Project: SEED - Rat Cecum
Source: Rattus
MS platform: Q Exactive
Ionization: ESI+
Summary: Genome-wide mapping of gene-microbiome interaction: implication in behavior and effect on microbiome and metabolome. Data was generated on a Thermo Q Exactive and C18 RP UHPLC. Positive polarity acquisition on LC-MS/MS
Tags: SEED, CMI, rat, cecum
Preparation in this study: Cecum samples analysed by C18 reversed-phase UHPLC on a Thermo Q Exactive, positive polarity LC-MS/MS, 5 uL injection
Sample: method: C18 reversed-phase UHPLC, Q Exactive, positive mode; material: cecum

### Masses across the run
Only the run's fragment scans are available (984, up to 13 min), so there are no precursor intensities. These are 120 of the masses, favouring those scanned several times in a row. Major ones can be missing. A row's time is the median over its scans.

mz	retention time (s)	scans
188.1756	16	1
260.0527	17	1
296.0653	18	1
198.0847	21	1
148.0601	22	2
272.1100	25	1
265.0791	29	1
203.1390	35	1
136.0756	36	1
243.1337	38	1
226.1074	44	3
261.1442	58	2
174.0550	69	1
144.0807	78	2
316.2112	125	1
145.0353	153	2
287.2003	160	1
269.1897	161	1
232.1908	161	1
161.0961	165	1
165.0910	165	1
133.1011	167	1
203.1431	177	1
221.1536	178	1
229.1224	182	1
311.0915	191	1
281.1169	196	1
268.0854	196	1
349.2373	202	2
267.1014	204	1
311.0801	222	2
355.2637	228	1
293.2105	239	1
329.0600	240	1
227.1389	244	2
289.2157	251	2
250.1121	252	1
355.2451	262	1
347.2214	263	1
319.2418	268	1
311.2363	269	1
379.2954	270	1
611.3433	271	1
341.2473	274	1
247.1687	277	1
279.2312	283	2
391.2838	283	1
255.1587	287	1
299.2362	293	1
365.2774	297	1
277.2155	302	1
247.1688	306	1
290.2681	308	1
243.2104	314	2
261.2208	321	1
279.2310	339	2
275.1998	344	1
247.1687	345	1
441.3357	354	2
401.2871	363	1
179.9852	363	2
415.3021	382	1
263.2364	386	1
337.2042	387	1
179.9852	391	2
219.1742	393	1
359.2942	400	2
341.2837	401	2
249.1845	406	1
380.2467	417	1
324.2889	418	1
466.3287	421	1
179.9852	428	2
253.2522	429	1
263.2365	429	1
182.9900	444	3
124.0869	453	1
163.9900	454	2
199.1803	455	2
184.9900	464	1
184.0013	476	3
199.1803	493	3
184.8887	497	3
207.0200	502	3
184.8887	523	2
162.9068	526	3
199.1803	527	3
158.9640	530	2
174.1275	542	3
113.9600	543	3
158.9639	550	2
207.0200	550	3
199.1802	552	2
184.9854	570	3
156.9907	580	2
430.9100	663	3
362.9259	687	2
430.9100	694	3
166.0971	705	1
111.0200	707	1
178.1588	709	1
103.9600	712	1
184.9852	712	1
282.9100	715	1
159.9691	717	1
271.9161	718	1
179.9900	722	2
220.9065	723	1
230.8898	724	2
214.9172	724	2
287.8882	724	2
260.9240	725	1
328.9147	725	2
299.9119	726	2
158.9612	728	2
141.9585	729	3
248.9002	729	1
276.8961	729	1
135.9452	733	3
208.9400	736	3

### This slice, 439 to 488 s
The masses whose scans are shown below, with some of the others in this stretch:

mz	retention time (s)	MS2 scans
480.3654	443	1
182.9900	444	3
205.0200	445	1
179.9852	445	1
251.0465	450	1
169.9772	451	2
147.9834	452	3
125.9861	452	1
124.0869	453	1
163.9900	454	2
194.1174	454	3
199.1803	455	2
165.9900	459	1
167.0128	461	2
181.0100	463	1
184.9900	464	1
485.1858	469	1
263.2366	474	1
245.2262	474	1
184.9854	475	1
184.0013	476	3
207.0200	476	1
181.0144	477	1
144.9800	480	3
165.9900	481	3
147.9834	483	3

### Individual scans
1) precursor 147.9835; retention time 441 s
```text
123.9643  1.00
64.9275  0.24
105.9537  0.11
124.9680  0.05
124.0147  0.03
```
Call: Reads as inorganic or metal-containing ion.

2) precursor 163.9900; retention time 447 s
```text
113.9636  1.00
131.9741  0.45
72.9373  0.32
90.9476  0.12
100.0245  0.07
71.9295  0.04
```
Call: Reads as inorganic or metal-containing ion.

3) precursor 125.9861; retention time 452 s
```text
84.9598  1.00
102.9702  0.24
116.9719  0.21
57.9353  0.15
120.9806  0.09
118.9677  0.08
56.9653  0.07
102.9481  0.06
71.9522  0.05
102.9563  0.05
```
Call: Reads as inorganic or metal-containing ion.

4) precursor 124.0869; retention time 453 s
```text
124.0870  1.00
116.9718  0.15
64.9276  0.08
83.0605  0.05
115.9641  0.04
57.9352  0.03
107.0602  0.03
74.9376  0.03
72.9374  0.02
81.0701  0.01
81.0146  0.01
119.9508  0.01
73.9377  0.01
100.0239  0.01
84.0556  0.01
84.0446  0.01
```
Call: The ion is C6H10N3+.

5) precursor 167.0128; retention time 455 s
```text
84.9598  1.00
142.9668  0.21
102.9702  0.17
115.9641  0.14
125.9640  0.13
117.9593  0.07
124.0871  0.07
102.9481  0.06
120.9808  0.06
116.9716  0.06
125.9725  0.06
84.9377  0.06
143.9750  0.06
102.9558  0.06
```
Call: Reads as inorganic or metal-containing ion.

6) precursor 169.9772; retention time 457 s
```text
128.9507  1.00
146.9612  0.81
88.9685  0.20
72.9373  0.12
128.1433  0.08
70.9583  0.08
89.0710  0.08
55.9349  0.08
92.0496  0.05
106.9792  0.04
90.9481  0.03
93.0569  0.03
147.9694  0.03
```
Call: Reads as inorganic or metal-containing ion.

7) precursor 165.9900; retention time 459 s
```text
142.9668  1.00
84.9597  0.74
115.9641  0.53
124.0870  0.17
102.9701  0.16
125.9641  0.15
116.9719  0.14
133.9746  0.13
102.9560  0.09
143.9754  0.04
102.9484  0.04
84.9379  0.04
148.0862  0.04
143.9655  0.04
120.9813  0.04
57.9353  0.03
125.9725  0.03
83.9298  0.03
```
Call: Reads as inorganic or metal-containing ion.

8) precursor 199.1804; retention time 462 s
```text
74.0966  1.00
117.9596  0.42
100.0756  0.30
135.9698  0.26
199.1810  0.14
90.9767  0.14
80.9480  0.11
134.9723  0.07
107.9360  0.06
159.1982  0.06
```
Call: Likely formula C11H22N2O ([M+H]+, ion C11H23N2O+). A better scan would help confirm this.
Ranked candidates for C11H22N2O [M+H]+: 3-cyclohexyl-1,1-diethylurea, CCN(CC)C(=O)NC1CCCCC1 (0.31) | none of these (0.69)
Assigned peaks: 74.0966 = C4H12N+ (C7H11NO lost) | 100.0756 = C5H10NO+ (C6H13N lost) | 199.1810 = C11H23N2O+ precursor

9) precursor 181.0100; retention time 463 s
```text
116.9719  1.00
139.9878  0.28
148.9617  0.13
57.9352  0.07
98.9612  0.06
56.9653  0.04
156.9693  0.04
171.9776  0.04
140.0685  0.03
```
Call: Reads as inorganic or metal-containing ion.

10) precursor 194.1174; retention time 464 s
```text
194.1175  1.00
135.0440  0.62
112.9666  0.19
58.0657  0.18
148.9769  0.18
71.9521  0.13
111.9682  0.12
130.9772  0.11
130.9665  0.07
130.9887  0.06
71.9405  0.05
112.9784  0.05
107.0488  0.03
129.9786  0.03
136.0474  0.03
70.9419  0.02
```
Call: Likely formula C11H16NO2 ([M]+, ion C11H16NO2+).

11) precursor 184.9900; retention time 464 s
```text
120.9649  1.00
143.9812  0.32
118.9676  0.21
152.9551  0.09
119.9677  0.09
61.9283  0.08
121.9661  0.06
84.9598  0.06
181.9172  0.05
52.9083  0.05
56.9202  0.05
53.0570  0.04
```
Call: Reads as inorganic or metal-containing ion.

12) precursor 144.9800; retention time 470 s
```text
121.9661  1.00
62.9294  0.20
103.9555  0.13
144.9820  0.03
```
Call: Reads as inorganic or metal-containing ion. A better scan would help confirm this.

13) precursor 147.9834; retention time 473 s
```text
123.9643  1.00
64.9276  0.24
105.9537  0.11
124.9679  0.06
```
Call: Reads as inorganic or metal-containing ion.

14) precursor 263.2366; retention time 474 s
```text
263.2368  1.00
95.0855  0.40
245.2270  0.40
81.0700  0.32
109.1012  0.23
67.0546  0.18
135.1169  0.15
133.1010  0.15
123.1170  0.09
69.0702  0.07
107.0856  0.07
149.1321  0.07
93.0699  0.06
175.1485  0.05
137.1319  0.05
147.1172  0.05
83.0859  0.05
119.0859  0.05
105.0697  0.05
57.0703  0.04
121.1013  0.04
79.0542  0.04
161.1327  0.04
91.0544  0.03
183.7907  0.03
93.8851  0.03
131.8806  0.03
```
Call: The ion is C18H31O+.
Assigned peaks: 57.0703 = C4H9+ | 67.0546 = C5H7+ (C13H24O lost) | 69.0702 = C5H9+ (C13H22O lost) | 79.0542 = C6H7+ (C12H24O lost) | 81.0700 = C6H9+ (C12H22O lost) | 83.0859 = C6H11+ (C12H20O lost) | 91.0544 = C7H7+ (C11H24O lost) | 93.0699 = C7H9+ (C11H22O lost) | 95.0855 = C7H11+ (C11H20O lost) | 105.0697 = C8H9+ (C10H22O lost) | 107.0856 = C8H11+ (C10H20O lost) | 109.1012 = C8H13+ (C10H18O lost) | 119.0859 = C9H11+ (C9H20O lost) | 121.1013 = C9H13+ (C9H18O lost) | 123.1170 = C9H15+ (C9H16O lost) | 133.1010 = C10H13+ (C8H18O lost) | 135.1169 = C10H15+ (C8H16O lost) | 137.1319 = C10H17+ (C8H14O lost) | 147.1172 = C11H15+ (C7H16O lost) | 149.1321 = C11H17+ (C7H14O lost) | 161.1327 = C12H17+ (C6H14O lost) | 175.1485 = C13H19+ (C5H12O lost) | 245.2270 = C18H29+ (H2O lost) | 263.2368 = C18H31O+ precursor

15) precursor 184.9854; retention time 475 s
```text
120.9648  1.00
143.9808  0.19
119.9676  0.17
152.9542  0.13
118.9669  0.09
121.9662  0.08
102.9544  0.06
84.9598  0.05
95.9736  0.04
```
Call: Reads as inorganic or metal-containing ion.

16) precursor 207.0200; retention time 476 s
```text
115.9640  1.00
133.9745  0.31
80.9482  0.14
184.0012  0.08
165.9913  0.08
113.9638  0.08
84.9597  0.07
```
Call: Reads as inorganic or metal-containing ion. A better scan would help confirm this.

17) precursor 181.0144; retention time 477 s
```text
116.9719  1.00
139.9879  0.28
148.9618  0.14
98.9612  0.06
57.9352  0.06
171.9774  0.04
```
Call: Reads as inorganic or metal-containing ion.

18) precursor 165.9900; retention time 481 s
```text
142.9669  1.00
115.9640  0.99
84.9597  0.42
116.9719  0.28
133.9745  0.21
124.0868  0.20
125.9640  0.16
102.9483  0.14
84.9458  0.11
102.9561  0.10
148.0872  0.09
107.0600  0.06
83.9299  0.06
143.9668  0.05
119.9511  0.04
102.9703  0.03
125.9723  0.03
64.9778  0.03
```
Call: Reads as inorganic or metal-containing ion.

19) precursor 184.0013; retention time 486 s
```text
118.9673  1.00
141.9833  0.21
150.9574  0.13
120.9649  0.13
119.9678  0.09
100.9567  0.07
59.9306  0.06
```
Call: Reads as inorganic or metal-containing ion.

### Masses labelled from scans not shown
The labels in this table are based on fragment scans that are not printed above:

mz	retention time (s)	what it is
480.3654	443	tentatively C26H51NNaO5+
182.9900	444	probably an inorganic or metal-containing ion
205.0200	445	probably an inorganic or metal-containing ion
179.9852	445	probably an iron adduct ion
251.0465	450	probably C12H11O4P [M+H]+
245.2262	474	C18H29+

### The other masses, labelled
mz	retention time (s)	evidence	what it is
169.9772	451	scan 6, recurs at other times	probably an inorganic or metal-containing ion (perhaps background, or a peak's tail)
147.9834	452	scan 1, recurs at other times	probably an inorganic or metal-containing ion (perhaps background, or a peak's tail)
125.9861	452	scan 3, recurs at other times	probably an inorganic or metal-containing ion (perhaps background, or a peak's tail)
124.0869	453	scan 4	probably C6H10N3+
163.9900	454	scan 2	probably an inorganic or metal-containing ion
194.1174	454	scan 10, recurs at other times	probably C11H16NO2 [M]+ (perhaps background, or a peak's tail)
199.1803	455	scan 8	probably C11H22N2O [M+H]+
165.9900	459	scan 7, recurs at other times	probably an inorganic or metal-containing ion (perhaps background, or a peak's tail)
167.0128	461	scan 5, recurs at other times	probably an inorganic or metal-containing ion (perhaps background, or a peak's tail)
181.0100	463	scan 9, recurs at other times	probably an inorganic or metal-containing ion (perhaps background, or a peak's tail)
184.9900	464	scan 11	probably an inorganic or metal-containing ion
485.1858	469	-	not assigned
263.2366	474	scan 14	C18H31O+
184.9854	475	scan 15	probably an inorganic or metal-containing ion
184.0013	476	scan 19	probably an inorganic or metal-containing ion
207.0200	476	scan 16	probably an inorganic or metal-containing ion
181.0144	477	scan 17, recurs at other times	probably an inorganic or metal-containing ion (perhaps background, or a peak's tail)
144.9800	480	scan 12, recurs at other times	probably an inorganic or metal-containing ion (perhaps background, or a peak's tail)
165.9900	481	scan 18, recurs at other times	probably an inorganic or metal-containing ion (perhaps background, or a peak's tail)
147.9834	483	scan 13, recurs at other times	probably an inorganic or metal-containing ion (perhaps background, or a peak's tail)